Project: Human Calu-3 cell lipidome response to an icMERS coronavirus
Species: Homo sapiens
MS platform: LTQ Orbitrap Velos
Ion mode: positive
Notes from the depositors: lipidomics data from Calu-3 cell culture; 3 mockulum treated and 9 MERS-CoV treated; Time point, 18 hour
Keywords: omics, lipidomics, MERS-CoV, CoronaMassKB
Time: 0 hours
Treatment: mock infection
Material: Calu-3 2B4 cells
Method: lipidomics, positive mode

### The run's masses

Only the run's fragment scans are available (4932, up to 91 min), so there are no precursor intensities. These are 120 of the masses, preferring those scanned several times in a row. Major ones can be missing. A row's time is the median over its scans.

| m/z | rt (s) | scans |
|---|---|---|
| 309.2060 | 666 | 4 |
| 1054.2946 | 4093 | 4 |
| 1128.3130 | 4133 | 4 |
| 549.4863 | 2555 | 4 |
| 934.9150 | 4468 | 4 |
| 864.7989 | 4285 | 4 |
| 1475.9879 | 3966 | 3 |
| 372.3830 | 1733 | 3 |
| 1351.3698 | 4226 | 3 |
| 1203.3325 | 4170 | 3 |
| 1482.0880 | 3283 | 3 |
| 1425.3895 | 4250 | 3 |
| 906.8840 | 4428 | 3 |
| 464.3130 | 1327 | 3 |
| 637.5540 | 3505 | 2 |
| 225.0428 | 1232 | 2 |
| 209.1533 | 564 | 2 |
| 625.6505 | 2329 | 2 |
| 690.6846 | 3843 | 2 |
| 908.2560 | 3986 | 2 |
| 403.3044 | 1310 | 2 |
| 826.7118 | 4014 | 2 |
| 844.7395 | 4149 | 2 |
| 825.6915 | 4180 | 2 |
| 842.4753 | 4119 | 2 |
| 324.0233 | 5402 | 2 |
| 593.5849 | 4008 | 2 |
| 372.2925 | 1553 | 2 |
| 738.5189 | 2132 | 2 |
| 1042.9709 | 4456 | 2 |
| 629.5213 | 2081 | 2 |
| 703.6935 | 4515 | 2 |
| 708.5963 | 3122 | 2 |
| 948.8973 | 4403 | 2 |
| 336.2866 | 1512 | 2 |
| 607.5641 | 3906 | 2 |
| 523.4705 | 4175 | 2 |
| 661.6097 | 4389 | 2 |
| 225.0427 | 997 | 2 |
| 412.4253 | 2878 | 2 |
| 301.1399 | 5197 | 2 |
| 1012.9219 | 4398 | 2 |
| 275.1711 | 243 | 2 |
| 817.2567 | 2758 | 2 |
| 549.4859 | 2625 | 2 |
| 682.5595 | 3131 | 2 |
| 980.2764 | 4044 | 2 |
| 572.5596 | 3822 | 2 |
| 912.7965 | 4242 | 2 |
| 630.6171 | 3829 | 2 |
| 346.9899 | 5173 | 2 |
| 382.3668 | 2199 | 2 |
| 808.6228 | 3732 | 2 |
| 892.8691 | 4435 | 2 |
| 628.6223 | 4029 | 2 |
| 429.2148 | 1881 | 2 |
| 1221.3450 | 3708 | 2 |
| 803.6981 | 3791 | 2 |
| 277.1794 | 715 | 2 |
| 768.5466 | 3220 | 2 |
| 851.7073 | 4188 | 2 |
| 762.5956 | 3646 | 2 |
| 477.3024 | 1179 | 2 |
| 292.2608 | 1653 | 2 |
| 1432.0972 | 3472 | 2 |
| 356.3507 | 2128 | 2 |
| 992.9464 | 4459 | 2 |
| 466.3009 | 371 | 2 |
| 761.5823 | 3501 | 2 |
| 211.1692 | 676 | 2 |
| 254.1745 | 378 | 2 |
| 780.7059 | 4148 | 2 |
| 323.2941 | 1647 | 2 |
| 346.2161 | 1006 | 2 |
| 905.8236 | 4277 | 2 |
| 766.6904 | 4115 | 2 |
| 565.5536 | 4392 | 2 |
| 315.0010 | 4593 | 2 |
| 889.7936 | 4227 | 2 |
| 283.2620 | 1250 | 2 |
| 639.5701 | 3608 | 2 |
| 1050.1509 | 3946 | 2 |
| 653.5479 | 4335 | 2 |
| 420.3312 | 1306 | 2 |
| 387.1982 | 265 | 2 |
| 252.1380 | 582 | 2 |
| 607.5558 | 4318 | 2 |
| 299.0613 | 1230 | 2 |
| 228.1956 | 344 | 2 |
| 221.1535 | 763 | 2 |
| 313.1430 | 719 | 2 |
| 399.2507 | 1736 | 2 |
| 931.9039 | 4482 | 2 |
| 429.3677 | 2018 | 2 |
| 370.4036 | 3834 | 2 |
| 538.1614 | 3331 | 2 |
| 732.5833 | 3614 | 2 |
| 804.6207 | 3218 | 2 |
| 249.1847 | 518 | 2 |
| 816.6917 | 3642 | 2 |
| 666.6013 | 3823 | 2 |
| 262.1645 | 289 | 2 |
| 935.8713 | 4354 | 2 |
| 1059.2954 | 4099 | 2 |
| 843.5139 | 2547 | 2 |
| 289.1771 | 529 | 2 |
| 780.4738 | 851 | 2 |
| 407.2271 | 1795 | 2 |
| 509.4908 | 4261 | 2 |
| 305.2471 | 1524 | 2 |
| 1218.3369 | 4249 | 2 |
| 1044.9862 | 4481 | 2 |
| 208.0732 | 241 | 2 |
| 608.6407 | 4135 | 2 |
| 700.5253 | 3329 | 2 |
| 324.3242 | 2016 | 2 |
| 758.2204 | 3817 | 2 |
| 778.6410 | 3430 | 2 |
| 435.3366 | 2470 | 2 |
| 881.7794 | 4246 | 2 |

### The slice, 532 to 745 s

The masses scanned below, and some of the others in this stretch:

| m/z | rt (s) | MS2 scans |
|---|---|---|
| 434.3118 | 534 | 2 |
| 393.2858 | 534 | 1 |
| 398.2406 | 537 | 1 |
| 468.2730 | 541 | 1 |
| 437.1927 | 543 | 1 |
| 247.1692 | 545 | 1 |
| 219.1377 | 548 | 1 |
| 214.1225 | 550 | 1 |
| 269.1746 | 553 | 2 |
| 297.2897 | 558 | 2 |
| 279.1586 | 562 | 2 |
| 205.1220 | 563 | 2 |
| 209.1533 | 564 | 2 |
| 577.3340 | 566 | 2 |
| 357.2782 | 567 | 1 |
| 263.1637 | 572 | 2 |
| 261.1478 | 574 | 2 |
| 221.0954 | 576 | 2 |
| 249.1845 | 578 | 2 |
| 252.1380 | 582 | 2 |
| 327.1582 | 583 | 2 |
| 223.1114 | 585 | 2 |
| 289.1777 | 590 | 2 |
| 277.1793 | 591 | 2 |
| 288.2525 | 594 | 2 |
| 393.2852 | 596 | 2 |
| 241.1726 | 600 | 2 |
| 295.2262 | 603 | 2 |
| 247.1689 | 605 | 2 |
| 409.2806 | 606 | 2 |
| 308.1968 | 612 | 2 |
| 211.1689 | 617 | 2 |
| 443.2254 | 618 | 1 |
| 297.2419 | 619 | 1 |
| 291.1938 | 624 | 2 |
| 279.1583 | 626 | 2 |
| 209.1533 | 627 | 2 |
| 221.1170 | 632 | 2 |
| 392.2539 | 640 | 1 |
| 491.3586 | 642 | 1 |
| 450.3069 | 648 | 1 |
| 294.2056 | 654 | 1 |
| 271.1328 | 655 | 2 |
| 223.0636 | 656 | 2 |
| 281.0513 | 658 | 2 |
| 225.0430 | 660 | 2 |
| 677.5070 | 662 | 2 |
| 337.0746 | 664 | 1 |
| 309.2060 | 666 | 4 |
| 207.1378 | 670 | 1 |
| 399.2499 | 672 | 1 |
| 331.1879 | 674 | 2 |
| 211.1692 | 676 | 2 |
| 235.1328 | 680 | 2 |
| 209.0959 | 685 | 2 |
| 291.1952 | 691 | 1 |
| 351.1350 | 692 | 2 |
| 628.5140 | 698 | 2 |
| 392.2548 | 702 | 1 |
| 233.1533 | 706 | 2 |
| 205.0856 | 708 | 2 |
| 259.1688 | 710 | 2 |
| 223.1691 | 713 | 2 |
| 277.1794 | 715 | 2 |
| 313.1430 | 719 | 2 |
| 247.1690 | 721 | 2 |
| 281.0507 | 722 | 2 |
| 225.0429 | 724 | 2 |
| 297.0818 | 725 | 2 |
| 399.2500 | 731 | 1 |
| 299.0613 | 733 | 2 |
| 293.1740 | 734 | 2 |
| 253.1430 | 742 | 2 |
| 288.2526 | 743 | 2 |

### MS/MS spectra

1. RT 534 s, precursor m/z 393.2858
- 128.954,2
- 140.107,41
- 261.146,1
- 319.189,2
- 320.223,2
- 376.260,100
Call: Formula only (level 4): C21H36N4O3, [M+H]+.
Peaks: m/z 376.260 C21H34N3O3+; m/z 140.107 C8H14NO+

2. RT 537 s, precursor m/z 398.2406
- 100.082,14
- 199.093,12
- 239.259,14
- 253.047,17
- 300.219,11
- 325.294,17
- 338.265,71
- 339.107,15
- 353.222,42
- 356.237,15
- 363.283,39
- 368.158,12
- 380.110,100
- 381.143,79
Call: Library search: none. No confident formula. Neutral losses: CH3NO to 353.222.

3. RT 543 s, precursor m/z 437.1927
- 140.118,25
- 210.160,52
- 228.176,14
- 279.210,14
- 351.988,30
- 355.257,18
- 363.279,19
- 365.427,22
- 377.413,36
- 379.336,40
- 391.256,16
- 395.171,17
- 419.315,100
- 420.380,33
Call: Tentative composition C24H30NaO6+. A better scan would help confirm this.

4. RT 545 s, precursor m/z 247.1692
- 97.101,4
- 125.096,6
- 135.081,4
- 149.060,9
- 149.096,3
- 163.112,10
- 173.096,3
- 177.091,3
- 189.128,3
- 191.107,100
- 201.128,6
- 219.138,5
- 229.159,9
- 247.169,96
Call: The ion is C16H23O2+.
Peaks: m/z 247.169 C16H23O2+ precursor; m/z 229.159 C16H21O+; m/z 219.138 C14H19O2+; m/z 201.128 C14H17O+; m/z 191.107 C12H15O2+; m/z 163.112 C11H15O+; m/z 149.060 C9H9O2+; m/z 135.081 C9H11O+; m/z 125.096 C8H13O+

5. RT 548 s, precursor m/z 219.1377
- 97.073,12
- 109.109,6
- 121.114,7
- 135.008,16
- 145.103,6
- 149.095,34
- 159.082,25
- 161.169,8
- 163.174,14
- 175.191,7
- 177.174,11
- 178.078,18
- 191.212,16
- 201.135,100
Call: The ion is C14H19O2+. A better scan would help confirm this. Some main peaks are unassigned, so the spectrum may be mixed.

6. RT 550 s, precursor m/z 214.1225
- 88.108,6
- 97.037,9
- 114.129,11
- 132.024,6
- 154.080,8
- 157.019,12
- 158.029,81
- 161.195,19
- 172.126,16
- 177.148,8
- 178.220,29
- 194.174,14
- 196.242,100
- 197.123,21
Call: The ion is C14H16NO+. A better scan would help confirm this. Some main peaks are unassigned, so the spectrum may be mixed.

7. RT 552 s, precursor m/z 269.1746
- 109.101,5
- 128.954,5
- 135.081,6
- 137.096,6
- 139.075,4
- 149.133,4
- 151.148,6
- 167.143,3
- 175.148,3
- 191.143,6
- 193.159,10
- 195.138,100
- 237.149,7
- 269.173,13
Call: Ion C15H25O4+, likely [M+H]+ of C15H24O4; structure open.
Peaks: m/z 269.173 C15H25O4+ precursor; m/z 237.149 C14H21O3+; m/z 195.138 C12H19O2+; m/z 193.159 C13H21O+; m/z 191.143 C13H19O+; m/z 151.148 C11H19+; m/z 149.133 C11H17+; m/z 139.075 C8H11O2+; m/z 137.096 C9H13O+; m/z 135.081 C9H11O+; m/z 109.101 C8H13+

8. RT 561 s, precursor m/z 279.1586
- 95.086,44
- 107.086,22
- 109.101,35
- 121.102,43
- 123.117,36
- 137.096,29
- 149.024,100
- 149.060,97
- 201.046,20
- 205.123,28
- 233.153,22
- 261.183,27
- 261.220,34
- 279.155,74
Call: Ion C16H23O4+, likely [M+H]+ of C16H22O4; structure open.
Peaks: m/z 233.153 C15H21O2+; m/z 205.123 C13H17O2+; m/z 149.060 C9H9O2+; m/z 149.024 C8H5O3+; m/z 137.096 C9H13O+; m/z 123.117 C9H15+; m/z 121.102 C9H13+; m/z 109.101 C8H13+; m/z 107.086 C8H11+; m/z 95.086 C7H11+
Structure candidates for C16H22O4 [M+H]+, most likely first: Dibutyl phthalate, CCCCOC(=O)c1ccccc1C(=O)OCCCC (0.15); not listed (0.85)

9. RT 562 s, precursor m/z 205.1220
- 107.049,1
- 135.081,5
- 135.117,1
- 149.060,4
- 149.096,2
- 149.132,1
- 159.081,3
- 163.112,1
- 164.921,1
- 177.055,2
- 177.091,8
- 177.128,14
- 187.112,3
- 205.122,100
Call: The ion is C13H17O2+.
Peaks: m/z 205.122 C13H17O2+ precursor; m/z 187.112 C13H15O+; m/z 177.128 C12H17O+; m/z 177.091 C11H13O2+; m/z 163.112 C11H15O+; m/z 159.081 C11H11O+; m/z 149.132 C11H17+; m/z 149.096 C10H13O+; m/z 149.060 C9H9O2+; m/z 135.117 C10H15+; m/z 135.081 C9H11O+; m/z 107.049 C7H7O+

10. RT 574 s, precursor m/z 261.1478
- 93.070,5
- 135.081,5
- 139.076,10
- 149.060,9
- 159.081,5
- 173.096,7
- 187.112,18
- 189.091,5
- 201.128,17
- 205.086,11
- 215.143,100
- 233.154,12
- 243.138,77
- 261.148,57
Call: Level 3: related to the [M+H-H2O]+ ion of parthenolide, C=C1C(=O)OC2C1CCC(C)=CCCC1(C)OC21, with +CH2O (+30.0106 Da). That gives C16H21O3+. The scaffold is a hypothesis.
Peaks: m/z 261.148 C16H21O3+ precursor; m/z 243.138 C16H19O2+; m/z 233.154 C15H21O2+; m/z 215.143 C15H19O+; m/z 205.086 C12H13O3+; m/z 201.128 C14H17O+; m/z 189.091 C12H13O2+; m/z 187.112 C13H15O+; m/z 173.096 C12H13O+; m/z 159.081 C11H11O+; m/z 149.060 C9H9O2+; m/z 135.081 C9H11O+; m/z 93.070 C7H9+

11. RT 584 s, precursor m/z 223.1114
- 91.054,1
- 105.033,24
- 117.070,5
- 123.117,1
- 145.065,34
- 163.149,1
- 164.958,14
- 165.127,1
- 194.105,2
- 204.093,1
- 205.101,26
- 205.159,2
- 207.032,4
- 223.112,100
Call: Ion C16H15O+, likely [M+H]+ of C16H14O; structure open.
Peaks: m/z 223.112 C16H15O+ precursor; m/z 205.101 C16H13+; m/z 145.065 C10H9O+; m/z 117.070 C9H9+; m/z 105.033 C7H5O+
Structure candidates for C16H14O [M+H]+, most likely first: Dypnone, CC(=CC(=O)c1ccccc1)c1ccccc1 (0.27); 2-methyl-1,3-diphenylprop-2-en-1-one, CC(=Cc1ccccc1)C(=O)c1ccccc1 (0.04); not listed (0.69)

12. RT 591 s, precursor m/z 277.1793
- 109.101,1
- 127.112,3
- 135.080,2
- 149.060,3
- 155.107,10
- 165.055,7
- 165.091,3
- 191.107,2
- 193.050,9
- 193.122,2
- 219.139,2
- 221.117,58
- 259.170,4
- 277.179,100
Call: The ion is C17H25O3+.
Peaks: m/z 277.179 C17H25O3+ precursor; m/z 259.170 C17H23O2+; m/z 221.117 C13H17O3+; m/z 191.107 C12H15O2+; m/z 165.091 C10H13O2+; m/z 165.055 C9H9O3+; m/z 155.107 C9H15O2+; m/z 149.060 C9H9O2+; m/z 127.112 C8H15O+

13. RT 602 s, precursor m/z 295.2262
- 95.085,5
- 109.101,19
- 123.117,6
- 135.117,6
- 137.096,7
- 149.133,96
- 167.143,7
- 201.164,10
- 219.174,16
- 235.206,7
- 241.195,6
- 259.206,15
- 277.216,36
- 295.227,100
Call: The ion is C18H31O3+.
Peaks: m/z 295.227 C18H31O3+ precursor; m/z 277.216 C18H29O2+; m/z 259.206 C18H27O+; m/z 241.195 C18H25+; m/z 235.206 C16H27O+; m/z 219.174 C15H23O+; m/z 201.164 C15H21+; m/z 167.143 C11H19O+; m/z 149.133 C11H17+; m/z 137.096 C9H13O+; m/z 135.117 C10H15+; m/z 123.117 C9H15+; m/z 109.101 C8H13+; m/z 95.085 C7H11+

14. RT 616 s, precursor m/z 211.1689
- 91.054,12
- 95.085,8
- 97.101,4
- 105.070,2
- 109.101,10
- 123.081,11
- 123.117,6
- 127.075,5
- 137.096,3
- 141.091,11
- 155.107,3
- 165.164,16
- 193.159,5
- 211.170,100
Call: Ion C13H23O2+, likely [M+H]+ of C13H22O2; structure open.
Peaks: m/z 211.170 C13H23O2+ precursor; m/z 193.159 C13H21O+; m/z 165.164 C12H21+; m/z 155.107 C9H15O2+; m/z 141.091 C8H13O2+; m/z 137.096 C9H13O+; m/z 127.075 C7H11O2+; m/z 123.117 C9H15+; m/z 123.081 C8H11O+; m/z 109.101 C8H13+; m/z 105.070 C8H9+; m/z 97.101 C7H13+; m/z 95.085 C7H11+; m/z 91.054 C7H7+
Structure candidates for C13H22O2 [M+H]+, most likely first: 2-heptyl-3,4-dimethyl-2H-furan-5-one, CCCCCCCC1OC(=O)C(C)=C1C (0.18); 5-methyl-3-(5-methylheptyl)furan-2(5H)-one, CCC(C)CCCCC1=CC(C)OC1=O (0.07); not listed (0.75)

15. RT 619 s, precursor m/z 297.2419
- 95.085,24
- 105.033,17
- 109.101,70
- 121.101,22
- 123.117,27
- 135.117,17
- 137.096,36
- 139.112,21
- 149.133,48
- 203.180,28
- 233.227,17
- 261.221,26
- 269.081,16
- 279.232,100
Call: The ion is C18H33O3+.
Peaks: m/z 279.232 C18H31O2+; m/z 261.221 C18H29O+; m/z 233.227 C17H29+; m/z 203.180 C15H23+; m/z 149.133 C11H17+; m/z 139.112 C9H15O+; m/z 137.096 C9H13O+; m/z 135.117 C10H15+; m/z 123.117 C9H15+; m/z 121.101 C9H13+; m/z 109.101 C8H13+; m/z 105.033 C7H5O+; m/z 95.085 C7H11+

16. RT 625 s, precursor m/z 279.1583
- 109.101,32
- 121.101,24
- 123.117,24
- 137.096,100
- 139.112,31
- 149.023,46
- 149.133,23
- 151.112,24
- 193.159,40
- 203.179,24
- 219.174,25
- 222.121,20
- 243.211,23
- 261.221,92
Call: Ion C16H23O4+, likely [M+H]+ of C16H22O4; structure open. Class: Benzene and substituted derivatives.
Peaks: m/z 193.159 C13H21O+; m/z 151.112 C10H15O+; m/z 149.133 C11H17+; m/z 149.023 C8H5O3+; m/z 139.112 C9H15O+; m/z 137.096 C9H13O+; m/z 123.117 C9H15+; m/z 121.101 C9H13+; m/z 109.101 C8H13+
Structure candidates for C16H22O4 [M+H]+, most likely first: Dibutyl phthalate, CCCCOC(=O)c1ccccc1C(=O)OCCCC (0.19); Diisobutyl phthalate, CC(C)COC(=O)c1ccccc1C(=O)OCC(C)C (0.12); not listed (0.69)

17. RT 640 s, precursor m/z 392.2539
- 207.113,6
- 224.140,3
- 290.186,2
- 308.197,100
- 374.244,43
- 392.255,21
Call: The ion is C21H34N3O4+.
Peaks: m/z 392.255 C21H34N3O4+ precursor; m/z 374.244 C21H32N3O3+; m/z 308.197 C16H26N3O3+; m/z 207.113 C11H15N2O2+

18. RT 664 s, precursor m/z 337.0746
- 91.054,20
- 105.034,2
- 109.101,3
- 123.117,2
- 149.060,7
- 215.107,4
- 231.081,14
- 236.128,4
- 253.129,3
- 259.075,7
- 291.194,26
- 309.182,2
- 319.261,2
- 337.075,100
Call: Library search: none. No confident formula. By mass alone: 123.117 C9H15+, 109.101 C8H13+, 91.054 C7H7+.

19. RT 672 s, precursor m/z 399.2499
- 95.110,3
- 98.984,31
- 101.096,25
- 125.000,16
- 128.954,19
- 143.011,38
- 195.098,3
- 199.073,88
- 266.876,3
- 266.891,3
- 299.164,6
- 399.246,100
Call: Likely Tri(butoxyethyl)phosphate, CCCCOCCOP(=O)(OCCOCCCC)OCCOCCCC (C18H39O7P, [M+H]+). Class: Organic phosphoric acids and derivatives.
Peaks: m/z 199.073 C6H16O5P+; m/z 143.011 C2H8O5P+; m/z 125.000 C2H6O4P+; m/z 101.096 C6H13O+ (piece *CCOCCCC); m/z 98.984 H4O4P+
Structure candidates for C18H39O7P [M+H]+, most likely first: Tri(butoxyethyl)phosphate, CCCCOCCOP(=O)(OCCOCCCC)OCCOCCCC (0.88); not listed (0.12)

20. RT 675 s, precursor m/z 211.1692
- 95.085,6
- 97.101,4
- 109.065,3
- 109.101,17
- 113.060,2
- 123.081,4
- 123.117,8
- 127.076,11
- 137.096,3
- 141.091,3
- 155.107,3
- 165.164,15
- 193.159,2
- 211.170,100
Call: Ion C13H23O2+, likely [M+H]+ of C13H22O2; structure open.
Peaks: m/z 211.170 C13H23O2+ precursor; m/z 193.159 C13H21O+; m/z 165.164 C12H21+; m/z 155.107 C9H15O2+; m/z 141.091 C8H13O2+; m/z 137.096 C9H13O+; m/z 127.076 C7H11O2+; m/z 123.117 C9H15+; m/z 123.081 C8H11O+; m/z 113.060 C6H9O2+; m/z 109.101 C8H13+; m/z 109.065 C7H9O+; m/z 97.101 C7H13+; m/z 95.085 C7H11+
Structure candidates for C13H22O2 [M+H]+, most likely first: 2-heptyl-3,4-dimethyl-2H-furan-5-one, CCCCCCCC1OC(=O)C(C)=C1C (0.17); 5-methyl-3-(5-methylheptyl)furan-2(5H)-one, CCC(C)CCCCC1=CC(C)OC1=O (0.04); 3-nonylideneoxolan-2-one, CCCCCCCCC=C1CCOC1=O (0.03); not listed (0.76)

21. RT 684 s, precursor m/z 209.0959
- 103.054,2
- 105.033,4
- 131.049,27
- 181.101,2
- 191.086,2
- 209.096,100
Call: C15H12O, seen as [M+H]+. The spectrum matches Chalcone, O=C(C=Cc1ccccc1)c1ccccc1 (MSI level 2).
Peaks: m/z 209.096 C15H13O+ precursor; m/z 191.086 C15H11+; m/z 181.101 C14H13+; m/z 131.049 C9H7O+; m/z 105.033 C7H5O+ benzoyl; m/z 103.054 C8H7+ (piece *C=Cc1ccccc1)

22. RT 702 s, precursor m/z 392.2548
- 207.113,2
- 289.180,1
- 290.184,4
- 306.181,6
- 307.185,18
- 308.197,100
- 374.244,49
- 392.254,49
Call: Ion C21H34N3O4+, likely [M+H]+ of C21H33N3O4; structure open.
Peaks: m/z 392.254 C21H34N3O4+ precursor; m/z 374.244 C21H32N3O3+; m/z 308.197 C16H26N3O3+; m/z 306.181 C16H24N3O3+
Structure candidates for C21H33N3O4 [M+H]+, most likely first: CC(C)(C)C(=O)Nc1cc(NC(=O)C(C)(C)C)c(O)c(NC(=O)C(C)(C)C)c1 (in silico) (0.04); CC(C)CC(=O)Nc1cc(NC(=O)CC(C)C)c(O)c(NC(=O)CC(C)C)c1 (in silico) (0.04); CCCCC(=O)Nc1cc(NC(=O)CCCC)c(O)c(NC(=O)CCCC)c1 (in silico) (0.03); not listed (0.89)

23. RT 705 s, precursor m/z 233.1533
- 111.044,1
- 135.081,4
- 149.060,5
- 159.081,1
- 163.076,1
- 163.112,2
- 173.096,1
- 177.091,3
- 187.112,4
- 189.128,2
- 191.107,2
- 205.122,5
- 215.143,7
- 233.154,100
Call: The ion is C15H21O2+.
Peaks: m/z 233.154 C15H21O2+ precursor; m/z 215.143 C15H19O+; m/z 205.122 C13H17O2+; m/z 191.107 C12H15O2+; m/z 189.128 C13H17O+; m/z 187.112 C13H15O+; m/z 177.091 C11H13O2+; m/z 173.096 C12H13O+; m/z 163.112 C11H15O+; m/z 163.076 C10H11O2+; m/z 159.081 C11H11O+; m/z 149.060 C9H9O2+; m/z 135.081 C9H11O+; m/z 111.044 C6H7O2+

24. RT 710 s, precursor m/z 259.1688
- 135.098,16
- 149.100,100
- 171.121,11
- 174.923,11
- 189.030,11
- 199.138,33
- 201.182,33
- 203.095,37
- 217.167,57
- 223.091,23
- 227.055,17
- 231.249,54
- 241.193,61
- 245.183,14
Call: Tentative composition C17H23O2+. This ion alone may not settle the call. Some main peaks are unassigned, so the spectrum may be mixed.

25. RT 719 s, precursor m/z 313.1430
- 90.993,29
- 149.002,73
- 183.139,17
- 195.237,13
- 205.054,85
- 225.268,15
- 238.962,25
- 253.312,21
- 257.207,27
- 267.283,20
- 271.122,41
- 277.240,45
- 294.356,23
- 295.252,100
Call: Tentative composition C19H21O4+. A better scan would help confirm this. Some main peaks are unassigned, so the spectrum may be mixed.

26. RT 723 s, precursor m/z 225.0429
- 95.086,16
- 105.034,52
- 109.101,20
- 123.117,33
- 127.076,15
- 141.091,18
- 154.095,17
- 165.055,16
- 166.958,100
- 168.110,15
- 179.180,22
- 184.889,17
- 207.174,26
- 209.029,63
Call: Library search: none. No confident formula. By mass alone: 127.076 C7H11O2+.

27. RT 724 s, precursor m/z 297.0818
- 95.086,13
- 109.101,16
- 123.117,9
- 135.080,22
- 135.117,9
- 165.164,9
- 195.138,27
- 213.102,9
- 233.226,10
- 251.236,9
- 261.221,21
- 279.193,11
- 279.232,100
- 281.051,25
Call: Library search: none. No confident formula. By mass alone: 95.086 C7H11+.

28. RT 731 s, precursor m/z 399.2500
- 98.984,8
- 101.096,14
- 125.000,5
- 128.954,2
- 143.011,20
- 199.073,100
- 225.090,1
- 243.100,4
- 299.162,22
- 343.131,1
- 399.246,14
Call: Level 2: Tri(butoxyethyl)phosphate | C18H39O7P | [M+H]+ | CCCCOCCOP(=O)(OCCOCCCC)OCCOCCCC.
Peaks: m/z 399.246 C18H40O7P+ precursor; m/z 299.162 C12H28O6P+ (piece *OP(=O)(OCCOCCCC)OCCOCCCC); m/z 243.100 C8H20O6P+; m/z 225.090 C8H18O5P+; m/z 199.073 C6H16O5P+; m/z 143.011 C2H8O5P+; m/z 125.000 C2H6O4P+; m/z 101.096 C6H13O+ (piece *CCOCCCC); m/z 98.984 H4O4P+

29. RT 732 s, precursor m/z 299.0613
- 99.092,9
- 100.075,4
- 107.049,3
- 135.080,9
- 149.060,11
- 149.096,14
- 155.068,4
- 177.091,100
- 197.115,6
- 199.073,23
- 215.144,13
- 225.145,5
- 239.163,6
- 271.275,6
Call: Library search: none. No confident formula.

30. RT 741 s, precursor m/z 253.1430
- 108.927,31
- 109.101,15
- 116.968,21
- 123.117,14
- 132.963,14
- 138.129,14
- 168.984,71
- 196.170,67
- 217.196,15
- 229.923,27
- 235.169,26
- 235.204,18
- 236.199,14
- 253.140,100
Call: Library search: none. No confident formula. By mass alone: 123.117 C9H15+, 109.101 C8H13+.

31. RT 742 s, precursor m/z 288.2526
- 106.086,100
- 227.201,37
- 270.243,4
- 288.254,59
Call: [M+H]+ of C16H33NO3; probably Lauryl diethanolamide, CCCCCCCCCCCC(=O)N(CCO)CCO or a near isomer. Class: Fatty Acyls.
Peaks: m/z 288.254 C16H34NO3+ precursor; m/z 227.201 C14H27O2+; m/z 106.086 C4H12NO2+
Structure candidates for C16H33NO3 [M+H]+, most likely first: Lauryl diethanolamide, CCCCCCCCCCCC(=O)N(CCO)CCO (0.43); not listed (0.57)

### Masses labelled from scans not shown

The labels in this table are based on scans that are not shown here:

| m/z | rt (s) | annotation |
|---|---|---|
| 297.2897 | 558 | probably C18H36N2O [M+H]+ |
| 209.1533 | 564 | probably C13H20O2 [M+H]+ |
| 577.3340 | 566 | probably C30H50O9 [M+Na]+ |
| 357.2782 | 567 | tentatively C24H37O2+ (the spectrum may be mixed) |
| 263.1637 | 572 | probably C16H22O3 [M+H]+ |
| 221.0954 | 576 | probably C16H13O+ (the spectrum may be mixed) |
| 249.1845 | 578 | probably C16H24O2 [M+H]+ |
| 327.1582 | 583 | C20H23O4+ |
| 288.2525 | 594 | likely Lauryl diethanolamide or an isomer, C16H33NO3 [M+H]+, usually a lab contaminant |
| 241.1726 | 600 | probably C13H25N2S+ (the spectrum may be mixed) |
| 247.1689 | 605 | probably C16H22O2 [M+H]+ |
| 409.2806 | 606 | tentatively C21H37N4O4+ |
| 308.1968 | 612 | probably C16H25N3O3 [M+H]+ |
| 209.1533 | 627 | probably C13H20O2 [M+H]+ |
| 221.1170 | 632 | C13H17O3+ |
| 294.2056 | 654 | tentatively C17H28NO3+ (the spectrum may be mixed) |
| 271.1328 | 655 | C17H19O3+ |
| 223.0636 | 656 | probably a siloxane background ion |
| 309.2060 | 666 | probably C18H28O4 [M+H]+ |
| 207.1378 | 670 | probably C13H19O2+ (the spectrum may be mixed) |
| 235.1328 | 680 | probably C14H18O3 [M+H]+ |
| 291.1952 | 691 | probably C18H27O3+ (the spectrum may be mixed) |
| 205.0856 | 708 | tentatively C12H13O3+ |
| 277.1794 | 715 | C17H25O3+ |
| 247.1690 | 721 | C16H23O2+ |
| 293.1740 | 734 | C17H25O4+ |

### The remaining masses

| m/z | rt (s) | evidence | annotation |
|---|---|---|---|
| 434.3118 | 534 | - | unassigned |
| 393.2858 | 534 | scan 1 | probably C21H36N4O3 [M+H]+ |
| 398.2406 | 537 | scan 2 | unassigned |
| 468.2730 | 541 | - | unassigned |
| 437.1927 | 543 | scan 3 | tentatively C24H30NaO6+ |
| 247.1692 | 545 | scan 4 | C16H23O2+ |
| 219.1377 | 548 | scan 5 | probably C14H19O2+ (the spectrum may be mixed) |
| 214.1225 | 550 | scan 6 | probably C14H16NO+ (the spectrum may be mixed) |
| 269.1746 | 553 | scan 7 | probably C15H24O4 [M+H]+ |
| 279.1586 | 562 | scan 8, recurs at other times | probably C16H22O4 [M+H]+ (perhaps background, or a peak's tail) |
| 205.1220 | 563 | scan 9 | C13H17O2+ |
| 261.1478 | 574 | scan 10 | C16H21O3+ |
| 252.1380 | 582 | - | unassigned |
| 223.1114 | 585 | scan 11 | probably C16H14O [M+H]+ |
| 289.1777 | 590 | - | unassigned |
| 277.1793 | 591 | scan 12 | C17H25O3+ |
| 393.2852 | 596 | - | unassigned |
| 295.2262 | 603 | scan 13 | C18H31O3+ |
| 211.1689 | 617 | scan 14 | probably C13H22O2 [M+H]+ |
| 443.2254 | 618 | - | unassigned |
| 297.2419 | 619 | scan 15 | C18H33O3+ |
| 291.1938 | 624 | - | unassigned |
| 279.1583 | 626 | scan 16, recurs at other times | probably C16H22O4 [M+H]+ (perhaps background, or a peak's tail) |
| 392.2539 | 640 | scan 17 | C21H34N3O4+ |
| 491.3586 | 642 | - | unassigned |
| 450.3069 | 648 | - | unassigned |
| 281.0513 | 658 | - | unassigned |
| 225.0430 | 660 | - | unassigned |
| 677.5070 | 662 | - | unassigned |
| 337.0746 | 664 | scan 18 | unassigned |
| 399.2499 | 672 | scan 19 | likely Tri(butoxyethyl)phosphate, C18H39O7P [M+H]+, usually a lab contaminant |
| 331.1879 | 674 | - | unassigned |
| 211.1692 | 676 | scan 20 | probably C13H22O2 [M+H]+ |
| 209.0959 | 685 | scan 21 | putatively Chalcone, C15H12O [M+H]+ |
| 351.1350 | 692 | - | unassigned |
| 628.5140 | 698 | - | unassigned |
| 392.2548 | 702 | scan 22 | probably C21H33N3O4 [M+H]+ |
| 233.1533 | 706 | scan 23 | C15H21O2+ |
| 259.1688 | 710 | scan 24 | tentatively C17H23O2+ (the spectrum may be mixed) |
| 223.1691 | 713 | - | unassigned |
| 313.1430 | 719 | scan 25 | tentatively C19H21O4+ (the spectrum may be mixed) |
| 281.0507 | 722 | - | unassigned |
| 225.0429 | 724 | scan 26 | unassigned |
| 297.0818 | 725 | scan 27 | unassigned |
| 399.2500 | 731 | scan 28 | putatively Tri(butoxyethyl)phosphate, C18H39O7P [M+H]+, usually a lab contaminant |
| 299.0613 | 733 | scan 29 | unassigned |
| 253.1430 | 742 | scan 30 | unassigned |
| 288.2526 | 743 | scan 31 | likely Lauryl diethanolamide or an isomer, C16H33NO3 [M+H]+, usually a lab contaminant |